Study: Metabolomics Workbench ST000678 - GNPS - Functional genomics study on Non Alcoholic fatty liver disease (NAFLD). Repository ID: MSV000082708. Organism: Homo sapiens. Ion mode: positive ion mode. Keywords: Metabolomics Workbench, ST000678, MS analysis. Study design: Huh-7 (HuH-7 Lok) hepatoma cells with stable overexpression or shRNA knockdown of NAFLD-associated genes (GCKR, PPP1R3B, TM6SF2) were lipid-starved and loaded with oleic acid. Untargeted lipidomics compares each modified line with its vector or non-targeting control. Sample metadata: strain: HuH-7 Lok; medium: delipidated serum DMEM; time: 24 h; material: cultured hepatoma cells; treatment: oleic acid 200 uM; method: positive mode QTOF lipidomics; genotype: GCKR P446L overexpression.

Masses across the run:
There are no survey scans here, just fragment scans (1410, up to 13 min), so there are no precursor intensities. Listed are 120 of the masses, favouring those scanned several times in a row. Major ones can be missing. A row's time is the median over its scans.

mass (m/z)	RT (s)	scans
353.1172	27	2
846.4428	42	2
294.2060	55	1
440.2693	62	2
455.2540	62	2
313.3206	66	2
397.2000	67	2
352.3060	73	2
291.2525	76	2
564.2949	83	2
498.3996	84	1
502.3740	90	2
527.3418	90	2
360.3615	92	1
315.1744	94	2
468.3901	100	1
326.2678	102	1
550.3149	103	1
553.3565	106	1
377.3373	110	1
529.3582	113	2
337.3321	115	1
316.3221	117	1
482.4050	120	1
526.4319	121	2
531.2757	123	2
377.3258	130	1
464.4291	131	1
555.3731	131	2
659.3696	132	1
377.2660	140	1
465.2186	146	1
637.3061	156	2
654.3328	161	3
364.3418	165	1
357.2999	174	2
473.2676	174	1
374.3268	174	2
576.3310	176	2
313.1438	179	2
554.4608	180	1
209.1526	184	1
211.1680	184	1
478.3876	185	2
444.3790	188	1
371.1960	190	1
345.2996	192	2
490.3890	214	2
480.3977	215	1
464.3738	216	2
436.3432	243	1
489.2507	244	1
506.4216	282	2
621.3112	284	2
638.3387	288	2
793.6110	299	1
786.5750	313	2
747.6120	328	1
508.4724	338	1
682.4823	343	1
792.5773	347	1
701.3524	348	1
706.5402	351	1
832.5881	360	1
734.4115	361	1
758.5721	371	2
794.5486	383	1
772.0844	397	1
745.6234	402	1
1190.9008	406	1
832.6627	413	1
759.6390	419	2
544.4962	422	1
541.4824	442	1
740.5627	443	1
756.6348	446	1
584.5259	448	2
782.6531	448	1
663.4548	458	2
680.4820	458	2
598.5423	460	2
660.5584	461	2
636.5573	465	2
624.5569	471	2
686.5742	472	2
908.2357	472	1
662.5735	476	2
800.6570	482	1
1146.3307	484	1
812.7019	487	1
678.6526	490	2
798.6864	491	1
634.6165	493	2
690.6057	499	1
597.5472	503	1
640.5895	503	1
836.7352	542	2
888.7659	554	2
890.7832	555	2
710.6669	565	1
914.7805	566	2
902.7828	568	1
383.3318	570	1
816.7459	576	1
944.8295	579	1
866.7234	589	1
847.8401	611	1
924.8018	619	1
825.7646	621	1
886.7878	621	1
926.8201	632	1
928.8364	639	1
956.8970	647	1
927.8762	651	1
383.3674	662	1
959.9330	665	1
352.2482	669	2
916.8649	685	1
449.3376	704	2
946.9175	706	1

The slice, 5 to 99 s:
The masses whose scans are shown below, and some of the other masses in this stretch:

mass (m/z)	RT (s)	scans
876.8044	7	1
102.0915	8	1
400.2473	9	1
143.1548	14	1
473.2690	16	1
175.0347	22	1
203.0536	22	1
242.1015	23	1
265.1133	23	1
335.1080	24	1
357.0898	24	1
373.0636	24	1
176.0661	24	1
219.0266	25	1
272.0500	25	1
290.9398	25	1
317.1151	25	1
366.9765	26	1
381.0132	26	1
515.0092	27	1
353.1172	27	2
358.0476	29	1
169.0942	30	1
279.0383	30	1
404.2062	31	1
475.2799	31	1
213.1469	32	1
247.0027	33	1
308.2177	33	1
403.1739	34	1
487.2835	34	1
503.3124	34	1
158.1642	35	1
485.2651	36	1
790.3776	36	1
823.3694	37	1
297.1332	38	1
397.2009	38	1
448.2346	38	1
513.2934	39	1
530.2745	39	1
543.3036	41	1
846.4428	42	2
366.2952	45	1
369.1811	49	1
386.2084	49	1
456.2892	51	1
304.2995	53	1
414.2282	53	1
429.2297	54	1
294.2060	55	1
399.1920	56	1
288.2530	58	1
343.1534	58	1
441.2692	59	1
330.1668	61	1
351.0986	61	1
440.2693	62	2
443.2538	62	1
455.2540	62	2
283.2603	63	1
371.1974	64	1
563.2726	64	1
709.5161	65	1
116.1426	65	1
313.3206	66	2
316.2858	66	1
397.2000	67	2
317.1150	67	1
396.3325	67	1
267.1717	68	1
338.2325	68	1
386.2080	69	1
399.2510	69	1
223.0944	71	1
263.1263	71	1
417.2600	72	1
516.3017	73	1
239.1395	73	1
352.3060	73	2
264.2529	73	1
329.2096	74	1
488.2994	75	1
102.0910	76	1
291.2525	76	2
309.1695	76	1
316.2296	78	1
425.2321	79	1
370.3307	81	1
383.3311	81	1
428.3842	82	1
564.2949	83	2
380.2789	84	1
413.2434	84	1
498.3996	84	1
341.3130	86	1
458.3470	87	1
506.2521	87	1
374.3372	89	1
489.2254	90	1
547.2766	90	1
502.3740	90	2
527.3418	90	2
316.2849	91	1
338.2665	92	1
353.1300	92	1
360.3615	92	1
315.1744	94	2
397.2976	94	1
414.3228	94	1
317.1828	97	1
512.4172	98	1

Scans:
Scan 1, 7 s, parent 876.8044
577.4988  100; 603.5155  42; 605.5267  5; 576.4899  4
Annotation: Composition C55H106NO6+; not identified further. A better scan would help confirm this.

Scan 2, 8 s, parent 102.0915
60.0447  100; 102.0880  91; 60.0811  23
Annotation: Losses from the precursor: C2H2O to 60.0811, C3H6 to 60.0447. Ranked ion formulas (unconfirmed): C5H12NO+ 0.81. Under C5H12NO+: assigned ions: 60.0811 C3H10N+, 60.0447 C2H6NO+. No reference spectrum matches.

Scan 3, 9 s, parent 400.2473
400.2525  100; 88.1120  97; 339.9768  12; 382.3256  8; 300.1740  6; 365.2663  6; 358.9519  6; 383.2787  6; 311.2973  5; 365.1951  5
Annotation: Fragments with one fitting formula: 88.1120 C5H14N+. Ranked ion formulas (unconfirmed): C17H39NO7P+ 0.13. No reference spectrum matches.

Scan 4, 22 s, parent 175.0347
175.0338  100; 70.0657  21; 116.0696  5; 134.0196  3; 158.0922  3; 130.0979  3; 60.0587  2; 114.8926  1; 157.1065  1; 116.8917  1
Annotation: Formula: undetermined. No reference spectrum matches.

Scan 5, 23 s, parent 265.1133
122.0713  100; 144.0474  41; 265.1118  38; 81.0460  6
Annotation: Composition C12H17N4OS+; not identified further. (p = 1.00). Likely class: Diazines.
Peak assignments:
  122.0713 C6H8N3+
  144.0474 C6H10NOS+
  265.1118 precursor

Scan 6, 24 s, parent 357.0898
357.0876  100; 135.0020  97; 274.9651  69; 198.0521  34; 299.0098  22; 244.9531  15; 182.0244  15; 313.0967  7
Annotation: Tentatively Penicillin G, CC1(C)SC2C(NC(=O)Cc3ccccc3)C(=O)N2C1C(=O)O or a related isomer (C16H18N2O4S, [M+Na]+). A better scan would help confirm this. (p = 0.57).
Peak assignments:
  198.0521 C10H9NNaO2+
  299.0098 C12H8N2NaO4S+ (loss of C4H10)
  313.0967 C15H18N2NaO2S+ (loss of CO2)
  357.0876 precursor

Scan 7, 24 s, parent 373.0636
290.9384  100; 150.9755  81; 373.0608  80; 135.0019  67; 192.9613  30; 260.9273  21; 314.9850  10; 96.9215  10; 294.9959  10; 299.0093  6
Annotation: Elutes with scan 6, and the two masses fit one molecule, C16H18N2O4S, as [M+Na]+ there and [M+K]+ here. Going by this scan only: Reads as inorganic or metal-containing ion. (p = 0.80)

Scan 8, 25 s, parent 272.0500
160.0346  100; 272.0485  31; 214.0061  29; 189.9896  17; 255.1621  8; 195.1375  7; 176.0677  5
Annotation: Ranked ion formulas (unconfirmed): C13H10N3O2S+ 0.17. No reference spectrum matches.

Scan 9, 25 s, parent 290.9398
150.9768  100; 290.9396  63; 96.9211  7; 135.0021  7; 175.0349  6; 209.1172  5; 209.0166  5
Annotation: Reads as inorganic or metal-containing ion. (p = 0.80)

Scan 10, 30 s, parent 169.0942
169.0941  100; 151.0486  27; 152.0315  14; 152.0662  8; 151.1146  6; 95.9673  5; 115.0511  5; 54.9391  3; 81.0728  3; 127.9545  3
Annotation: Losses from the precursor: NH3 to 152.0662. Formula: undetermined. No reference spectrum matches.

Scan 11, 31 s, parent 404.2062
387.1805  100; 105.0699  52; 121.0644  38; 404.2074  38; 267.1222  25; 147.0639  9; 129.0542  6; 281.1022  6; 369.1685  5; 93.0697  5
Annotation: C22H30NO6+; most likely C22H26O6 as [M+NH4]+. No structure assigned. (p = 0.99).
Candidates for C22H26O6 [M+NH4]+, with the chance of each:
  0.47 Cc1ccc(C2OC3COC(c4ccc(C)cc4)OC3C(C(O)CO)O2)cc1
  0.06 Cc1cccc(C2OC3COC(c4cccc(C)c4)OC3C(C(O)CO)O2)c1
  0.05 Cc1ccccc1C1OC2COC(c3ccccc3C)OC2C(C(O)CO)O1
  0.04 Cc1ccc(C2OCC(C3OC(c4ccc(C)cc4)OC3C(O)CO)O2)cc1
  0.38 something else
Peak assignments:
  93.0697 C7H9+
  105.0699 C8H9+
  121.0644 C8H9O+
  129.0542 C6H9O3+
  267.1222 C14H19O5+
  281.1022 C14H17O6+
  369.1685 C22H25O5+ (loss of H2O + NH3)
  387.1805 C22H27O6+ (loss of NH3)
  404.2074 precursor

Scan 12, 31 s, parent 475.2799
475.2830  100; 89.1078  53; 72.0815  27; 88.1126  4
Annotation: Fragments with one fitting formula: 89.1078 C4H13N2+, 88.1126 C5H14N+, 72.0815 C4H10N+. Ranked ion formulas (unconfirmed): C26H39N2O6+ 0.13. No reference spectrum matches.

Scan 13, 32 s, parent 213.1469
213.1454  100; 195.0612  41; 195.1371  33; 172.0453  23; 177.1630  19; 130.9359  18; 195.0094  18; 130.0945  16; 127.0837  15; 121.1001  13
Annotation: Formula: undetermined. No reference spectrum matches.

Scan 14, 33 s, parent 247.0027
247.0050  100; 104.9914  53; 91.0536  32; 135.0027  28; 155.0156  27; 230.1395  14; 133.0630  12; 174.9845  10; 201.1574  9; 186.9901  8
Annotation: Formula: undetermined. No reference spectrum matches.

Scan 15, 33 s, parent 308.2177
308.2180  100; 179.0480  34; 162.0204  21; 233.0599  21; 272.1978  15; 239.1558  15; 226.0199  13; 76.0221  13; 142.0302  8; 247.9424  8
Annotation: Formula: undetermined. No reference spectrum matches.

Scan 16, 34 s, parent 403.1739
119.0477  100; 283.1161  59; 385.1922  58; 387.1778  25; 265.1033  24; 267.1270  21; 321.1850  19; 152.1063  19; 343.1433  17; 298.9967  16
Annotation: Tentative composition C22H27O7+. A better scan would help confirm this.

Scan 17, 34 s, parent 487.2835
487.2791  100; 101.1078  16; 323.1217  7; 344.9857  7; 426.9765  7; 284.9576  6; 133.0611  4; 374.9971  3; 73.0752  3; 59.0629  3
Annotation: Fragments with one fitting formula: 101.1078 C5H13N2+, 73.0752 C3H9N2+. Formula: undetermined. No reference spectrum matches.

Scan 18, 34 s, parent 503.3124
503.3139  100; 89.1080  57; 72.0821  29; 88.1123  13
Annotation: Fragments with one fitting formula: 89.1080 C4H13N2+, 88.1123 C5H14N+. Formula: undetermined. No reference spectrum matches.

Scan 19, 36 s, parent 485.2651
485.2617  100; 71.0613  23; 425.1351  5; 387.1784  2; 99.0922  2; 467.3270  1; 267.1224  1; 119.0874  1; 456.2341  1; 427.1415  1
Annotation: Fragments with one fitting formula: 99.0922 C5H11N2+, 71.0613 C3H7N2+. Formula: undetermined. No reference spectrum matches.

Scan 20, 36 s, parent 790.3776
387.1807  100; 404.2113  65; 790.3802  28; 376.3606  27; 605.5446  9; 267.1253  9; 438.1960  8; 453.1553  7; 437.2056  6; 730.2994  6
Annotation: Tentative composition C44H56NO12+. Another ion of the same compound would help confirm this. (p = 0.54).
Peak assignments:
  387.1807 C22H27O6+
  404.2113 C15H34NO11+
  438.1960 C18H32NO11+
  453.1553 C25H25O8+
  790.3802 precursor

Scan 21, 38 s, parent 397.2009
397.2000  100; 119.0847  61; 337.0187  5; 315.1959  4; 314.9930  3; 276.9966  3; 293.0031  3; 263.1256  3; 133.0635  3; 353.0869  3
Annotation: Composition C24H29O5+; not identified further. A better scan would help confirm this. (p = 0.94).
Candidates for C24H30O6 [M+H-H2O]+, with the chance of each:
  0.17 Dimethyldibenzylidene sorbitol, Cc1ccc(C2OC3COC(c4ccc(C)c(C)c4)OC3C(C(O)CO)O2)cc1C
  0.06 Cc1ccc(C)c(C2OC3COC(c4cc(C)ccc4C)OC3C(C(O)CO)O2)c1
  0.77 something else
Peak assignments:
  119.0847 C9H11+
  315.1959 C20H27O3+ (loss of C4H2O2)
  397.2000 precursor

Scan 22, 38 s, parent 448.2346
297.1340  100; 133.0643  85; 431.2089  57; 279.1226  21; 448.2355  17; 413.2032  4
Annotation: C24H34NO7+; most likely C24H30O7 as [M+NH4]+. No structure assigned. (p = 0.97).
Peak assignments:
  133.0643 C9H9O+
  279.1226 C15H19O5+
  297.1340 C15H21O6+
  448.2355 precursor

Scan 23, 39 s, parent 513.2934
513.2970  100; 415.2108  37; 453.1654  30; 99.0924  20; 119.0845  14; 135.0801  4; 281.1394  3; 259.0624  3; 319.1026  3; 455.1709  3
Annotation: Fragments with one fitting formula: 119.0845 C9H11+, 99.0924 C5H11N2+. Formula: undetermined. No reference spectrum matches.

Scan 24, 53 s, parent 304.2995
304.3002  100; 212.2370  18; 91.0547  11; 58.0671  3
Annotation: [M]+ of C21H38N: Benzododecinium, CCCCCCCCCCCC[N+](C)(C)Cc1ccccc1, or an isomer much like it. (p = 0.95). Likely class: Benzene and substituted derivatives.
Peak assignments:
  91.0547 C7H7+
  212.2370 C14H30N+ (loss of C7H8)
  304.3002 precursor

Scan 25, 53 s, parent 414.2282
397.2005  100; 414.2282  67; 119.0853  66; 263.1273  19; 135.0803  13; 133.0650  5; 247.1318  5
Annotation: C24H32NO5+; most likely C24H28O5 as [M+NH4]+. No structure assigned. (p = 0.88).
Peak assignments:
  119.0853 C9H11+
  133.0650 C9H9O+
  135.0803 C9H11O+
  247.1318 C15H19O3+
  263.1273 C15H19O4+
  397.2005 C24H29O5+ (loss of NH3)
  414.2282 precursor

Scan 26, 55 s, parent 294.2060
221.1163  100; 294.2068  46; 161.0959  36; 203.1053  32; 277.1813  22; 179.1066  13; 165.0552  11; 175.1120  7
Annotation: Composition C17H28NO3+; not identified further. (p = 1.00). Likely class: Benzene and substituted derivatives.
Peak assignments:
  161.0959 C11H13O+
  165.0552 C9H9O3+
  175.1120 C12H15O+
  179.1066 C11H15O2+
  221.1163 C13H17O3+ (loss of C4H11N)
  294.2068 precursor

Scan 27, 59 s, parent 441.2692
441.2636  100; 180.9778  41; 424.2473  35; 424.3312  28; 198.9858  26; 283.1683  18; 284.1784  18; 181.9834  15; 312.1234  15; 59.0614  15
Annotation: Formula: undetermined. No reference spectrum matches.

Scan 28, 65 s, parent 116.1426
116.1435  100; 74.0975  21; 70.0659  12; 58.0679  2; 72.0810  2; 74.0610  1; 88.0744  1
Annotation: Fragments with one fitting formula: 72.0810 C4H10N+. Formula: undetermined. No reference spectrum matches.

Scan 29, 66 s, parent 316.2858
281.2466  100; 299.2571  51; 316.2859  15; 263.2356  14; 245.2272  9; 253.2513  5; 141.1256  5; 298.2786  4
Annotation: C18H38NO3+; most likely C18H34O3 as [M+NH4]+. No structure assigned. (p = 0.98). Likely class: Fatty Acyls.
Candidates for C18H34O3 [M+NH4]+, with the chance of each:
  0.19 10-Oxooctadecanoic acid, CCCCCCCCC(=O)CCCCCCCCC(=O)O
  0.13 FA 18:1+1O, CCCCCCCCC1OC1CCCCCCCC(=O)O
  0.10 9-Oxooctadecanoic acid, CCCCCCCCCC(=O)CCCCCCCC(=O)O
  0.03 8-oxo-octadecanoic acid, CCCCCCCCCCC(=O)CCCCCCC(=O)O
  0.03 12-Oxooctadecanoic acid, CCCCCCC(=O)CCCCCCCCCCC(=O)O
  0.52 something else
Peak assignments:
  245.2272 C18H29+
  253.2513 C17H33O+ (loss of CH5NO2)
  263.2356 C18H31O+ (loss of 2 H2O + NH3)
  281.2466 C18H33O2+ (loss of H2O + NH3)
  299.2571 C18H35O3+ (loss of NH3)
  316.2859 precursor

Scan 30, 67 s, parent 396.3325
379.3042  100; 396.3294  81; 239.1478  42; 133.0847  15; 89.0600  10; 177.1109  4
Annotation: Tentatively 2-[2-[2-[2-(2-decoxyethoxy)ethoxy]ethoxy]ethoxy]ethanol, CCCCCCCCCCOCCOCCOCCOCCOCCO or a related isomer (C20H42O6, [M+NH4]+). (p = 0.51). Likely class: Organooxygen compounds.
Candidates for C20H42O6 [M+NH4]+, with the chance of each:
  0.35 2-[2-[2-[2-(2-decoxyethoxy)ethoxy]ethoxy]ethoxy]ethanol, CCCCCCCCCCOCCOCCOCCOCCOCCO
  0.11 CC(C)CCCCCCCOCCOCCOCCOCCOCCO
  0.05 CCCCCCC(C)CCOCCOCCOCCOCCOCCO
  0.05 CCCCC(C)CCCCOCCOCCOCCOCCOCCO
  0.05 CCCCCCCC(C)COCCOCCOCCOCCOCCO
  0.39 something else
Peak assignments:
  89.0600 C4H9O2+
  177.1109 C8H17O4+
  239.1478 C10H23O6+
  379.3042 C20H43O6+ (loss of NH3)
  396.3294 precursor

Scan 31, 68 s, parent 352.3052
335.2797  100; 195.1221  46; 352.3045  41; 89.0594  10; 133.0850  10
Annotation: C18H42NO5+; most likely C18H38O5 as [M+NH4]+. No structure assigned. (p = 0.92). Likely class: Organooxygen compounds.
Candidates for C18H38O5 [M+NH4]+, with the chance of each:
  0.49 2-[2-[2-(2-decoxyethoxy)ethoxy]ethoxy]ethanol, CCCCCCCCCCOCCOCCOCCOCCO
  0.04 2-[2-[2-[2-(8-methylnonoxy)ethoxy]ethoxy]ethoxy]ethanol, CC(C)CCCCCCCOCCOCCOCCOCCO
  0.47 something else
Peak assignments:
  195.1221 C8H19O5+
  335.2797 C18H39O5+ (loss of NH3)
  352.3045 precursor

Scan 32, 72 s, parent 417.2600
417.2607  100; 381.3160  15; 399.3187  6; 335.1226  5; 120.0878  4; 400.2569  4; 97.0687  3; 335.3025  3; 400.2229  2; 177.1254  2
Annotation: Comes out with scan 30, and together they fit one molecule, C20H42O6, as [M+NH4]+ there and [M+K]+ here. From this scan alone: Formula: undetermined. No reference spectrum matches.

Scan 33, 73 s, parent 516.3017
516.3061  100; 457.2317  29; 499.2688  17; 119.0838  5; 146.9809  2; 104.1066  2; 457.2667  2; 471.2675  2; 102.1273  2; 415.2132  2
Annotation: Fragments with one fitting formula: 104.1066 C5H14NO+, 102.1273 C6H16N+. Formula: undetermined. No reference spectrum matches.

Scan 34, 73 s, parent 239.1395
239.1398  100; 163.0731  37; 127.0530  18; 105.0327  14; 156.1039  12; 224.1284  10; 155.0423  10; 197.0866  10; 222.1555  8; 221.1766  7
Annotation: Tentative composition C12H19N2O3+. Another ion of the same compound would help confirm this.

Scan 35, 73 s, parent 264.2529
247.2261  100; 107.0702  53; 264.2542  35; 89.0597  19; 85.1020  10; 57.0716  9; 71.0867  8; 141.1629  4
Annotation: C14H34NO3+; most likely C14H30O3 as [M+NH4]+. No structure assigned. (p = 0.93).
Candidates for C14H30O3 [M+NH4]+, with the chance of each:
  0.42 2-(2-decoxyethoxy)ethanol, CCCCCCCCCCOCCOCCO
  0.05 2-[2-(8-methylnonoxy)ethoxy]ethanol, CC(C)CCCCCCCOCCOCCO
  0.04 2-[2-(3-methylnonoxy)ethoxy]ethanol, CCCCCCC(C)CCOCCOCCO
  0.03 2-[2-(7-methylnonoxy)ethoxy]ethanol, CCC(C)CCCCCCOCCOCCO
  0.46 something else
Peak assignments:
  85.1020 C6H13+
  107.0702 C4H11O3+
  141.1629 C10H21+
  247.2261 C14H31O3+ (loss of NH3)
  264.2542 precursor

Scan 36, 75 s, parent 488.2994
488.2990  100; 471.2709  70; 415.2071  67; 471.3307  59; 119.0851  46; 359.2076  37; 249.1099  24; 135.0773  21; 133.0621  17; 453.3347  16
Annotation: Losses from the precursor: NH3 to 471.2709. Fragments with one fitting formula: 119.0851 C9H11+. Formula: undetermined. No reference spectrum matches.

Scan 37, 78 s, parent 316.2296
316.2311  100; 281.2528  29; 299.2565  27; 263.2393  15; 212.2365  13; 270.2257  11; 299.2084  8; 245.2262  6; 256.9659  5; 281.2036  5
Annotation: Formula: undetermined. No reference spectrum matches.

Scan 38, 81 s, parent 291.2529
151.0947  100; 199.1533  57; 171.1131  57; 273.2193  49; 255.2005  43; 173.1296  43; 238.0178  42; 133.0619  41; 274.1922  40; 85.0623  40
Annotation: Tentative composition C16H35O4+. A better scan would help confirm this.

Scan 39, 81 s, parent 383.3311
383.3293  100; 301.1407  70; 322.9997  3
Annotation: Tentative composition C27H43O+. This spectrum alone may not be enough to confirm it.

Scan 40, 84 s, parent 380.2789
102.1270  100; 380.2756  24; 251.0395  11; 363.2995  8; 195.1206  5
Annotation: Fragments with one fitting formula: 102.1270 C6H16N+. Ranked ion formulas (unconfirmed): C22H38NO4+ 0.24. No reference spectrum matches.

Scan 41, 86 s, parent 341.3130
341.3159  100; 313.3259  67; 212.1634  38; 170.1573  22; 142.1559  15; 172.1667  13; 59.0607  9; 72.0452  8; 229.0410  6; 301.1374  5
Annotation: Fragments with one fitting formula: 72.0452 C3H6NO+, 59.0607 C2H7N2+. Formula: undetermined. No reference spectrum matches.

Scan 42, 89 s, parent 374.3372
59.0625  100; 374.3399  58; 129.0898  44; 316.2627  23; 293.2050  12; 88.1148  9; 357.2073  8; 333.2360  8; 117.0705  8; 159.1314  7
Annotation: Fragments with one fitting formula: 117.0705 C9H9+. Formula: undetermined. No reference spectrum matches.

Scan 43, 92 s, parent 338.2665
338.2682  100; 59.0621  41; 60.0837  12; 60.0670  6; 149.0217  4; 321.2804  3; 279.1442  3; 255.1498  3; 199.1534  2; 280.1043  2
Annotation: Composition C18H37NNaO3+; not identified further. Another ion of the same compound would help confirm this.

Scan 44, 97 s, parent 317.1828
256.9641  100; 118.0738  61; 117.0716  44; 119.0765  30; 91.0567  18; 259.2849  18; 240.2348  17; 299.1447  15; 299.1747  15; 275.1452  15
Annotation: Formula: undetermined. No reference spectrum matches.

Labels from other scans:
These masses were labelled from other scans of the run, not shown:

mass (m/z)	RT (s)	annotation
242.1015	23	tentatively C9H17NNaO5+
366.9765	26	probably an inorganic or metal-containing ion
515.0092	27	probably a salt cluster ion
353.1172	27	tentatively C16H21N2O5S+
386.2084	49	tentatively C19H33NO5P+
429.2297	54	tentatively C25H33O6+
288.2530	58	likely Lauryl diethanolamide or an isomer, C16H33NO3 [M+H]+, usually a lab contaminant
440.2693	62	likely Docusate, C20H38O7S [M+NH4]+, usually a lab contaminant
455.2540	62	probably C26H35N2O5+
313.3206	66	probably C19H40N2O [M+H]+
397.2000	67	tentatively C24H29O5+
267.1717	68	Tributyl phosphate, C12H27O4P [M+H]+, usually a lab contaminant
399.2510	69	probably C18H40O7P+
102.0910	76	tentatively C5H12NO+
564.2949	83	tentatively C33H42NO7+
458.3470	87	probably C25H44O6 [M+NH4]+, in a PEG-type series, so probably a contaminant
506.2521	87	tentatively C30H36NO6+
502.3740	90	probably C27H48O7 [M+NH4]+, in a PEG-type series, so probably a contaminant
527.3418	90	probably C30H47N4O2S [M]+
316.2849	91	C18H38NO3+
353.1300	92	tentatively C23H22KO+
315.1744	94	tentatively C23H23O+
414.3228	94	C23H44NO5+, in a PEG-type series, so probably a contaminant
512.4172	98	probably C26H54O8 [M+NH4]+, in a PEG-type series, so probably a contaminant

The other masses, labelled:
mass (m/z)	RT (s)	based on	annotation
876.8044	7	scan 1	probably C55H106NO6+
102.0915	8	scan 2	unassigned
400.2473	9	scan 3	unassigned
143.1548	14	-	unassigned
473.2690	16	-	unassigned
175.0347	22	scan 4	unassigned
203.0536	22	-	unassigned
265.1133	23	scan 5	C12H17N4OS+
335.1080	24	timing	probably [M+H]+ of the molecule that gives 357.0898 (tentatively Penicillin G or an isomer)
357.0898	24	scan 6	tentatively Penicillin G or an isomer, C16H18N2O4S [M+Na]+
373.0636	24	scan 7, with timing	probably [M+K]+ of the molecule that gives 357.0898 (tentatively Penicillin G or an isomer)
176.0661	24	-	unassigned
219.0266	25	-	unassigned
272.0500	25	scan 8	unassigned
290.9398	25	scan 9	probably an inorganic or metal-containing ion
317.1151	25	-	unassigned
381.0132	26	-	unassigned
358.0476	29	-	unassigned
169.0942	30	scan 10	unassigned
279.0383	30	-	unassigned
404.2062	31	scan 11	probably C22H26O6 [M+NH4]+
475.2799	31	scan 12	unassigned
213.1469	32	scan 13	unassigned
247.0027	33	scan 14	unassigned
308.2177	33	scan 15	unassigned
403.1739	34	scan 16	tentatively C22H27O7+
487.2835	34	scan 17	unassigned
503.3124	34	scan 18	unassigned
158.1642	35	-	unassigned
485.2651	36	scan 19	unassigned
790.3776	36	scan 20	tentatively C44H56NO12+
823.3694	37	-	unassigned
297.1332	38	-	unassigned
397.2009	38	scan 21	probably C24H29O5+
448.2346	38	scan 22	probably C24H30O7 [M+NH4]+
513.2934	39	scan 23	unassigned
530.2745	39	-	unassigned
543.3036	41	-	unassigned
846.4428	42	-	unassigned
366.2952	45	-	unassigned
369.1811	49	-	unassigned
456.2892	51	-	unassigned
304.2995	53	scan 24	Benzododecinium or an isomer, C21H38N [M]+, usually a lab contaminant
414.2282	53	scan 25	probably C24H28O5 [M+NH4]+
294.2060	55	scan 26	C17H28NO3+
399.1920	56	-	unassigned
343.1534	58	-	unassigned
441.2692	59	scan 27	unassigned
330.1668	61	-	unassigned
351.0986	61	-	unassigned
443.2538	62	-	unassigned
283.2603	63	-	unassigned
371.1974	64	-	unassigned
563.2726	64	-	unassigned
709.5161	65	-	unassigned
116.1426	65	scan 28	unassigned
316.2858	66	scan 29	probably C18H34O3 [M+NH4]+
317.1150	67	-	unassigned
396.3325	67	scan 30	tentatively 2-[2-[2-[2-(2-decoxyethoxy)ethoxy]ethoxy]ethoxy]ethanol or an isomer, C20H42O6 [M+NH4]+, usually a lab contaminant
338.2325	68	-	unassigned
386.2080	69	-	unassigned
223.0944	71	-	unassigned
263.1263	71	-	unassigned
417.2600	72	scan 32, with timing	probably [M+K]+ of the molecule that gives 396.3325 (C20H42O6), usually a lab contaminant
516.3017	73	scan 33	unassigned
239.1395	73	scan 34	tentatively C12H19N2O3+
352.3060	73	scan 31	probably C18H38O5 [M+NH4]+
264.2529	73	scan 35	probably C14H30O3 [M+NH4]+
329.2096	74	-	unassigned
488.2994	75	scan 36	unassigned
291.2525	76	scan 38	tentatively C16H35O4+
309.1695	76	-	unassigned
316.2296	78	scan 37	unassigned
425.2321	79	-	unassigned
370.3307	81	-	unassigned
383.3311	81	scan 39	tentatively C27H43O+
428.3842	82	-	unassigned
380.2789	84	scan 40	unassigned
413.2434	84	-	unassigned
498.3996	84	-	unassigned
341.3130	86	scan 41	unassigned
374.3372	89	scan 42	unassigned
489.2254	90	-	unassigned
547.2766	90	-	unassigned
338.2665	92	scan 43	probably C18H37NNaO3+
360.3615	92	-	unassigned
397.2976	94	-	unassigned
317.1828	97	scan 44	unassigned

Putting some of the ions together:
- At 24 s, 3 masses probably come from one molecule, tentatively Penicillin G or an isomer (C16H18N2O4S): 357.0898 [M+Na]+, 335.1080 [M+H]+ and 373.0636 [M+K]+.
- At 67 s, 2 masses probably come from one molecule, tentatively 2-[2-[2-[2-(2-decoxyethoxy)ethoxy]ethoxy]ethoxy]ethanol or an isomer (C20H42O6), usually a lab contaminant: 396.3325 [M+NH4]+ and 417.2600 [M+K]+.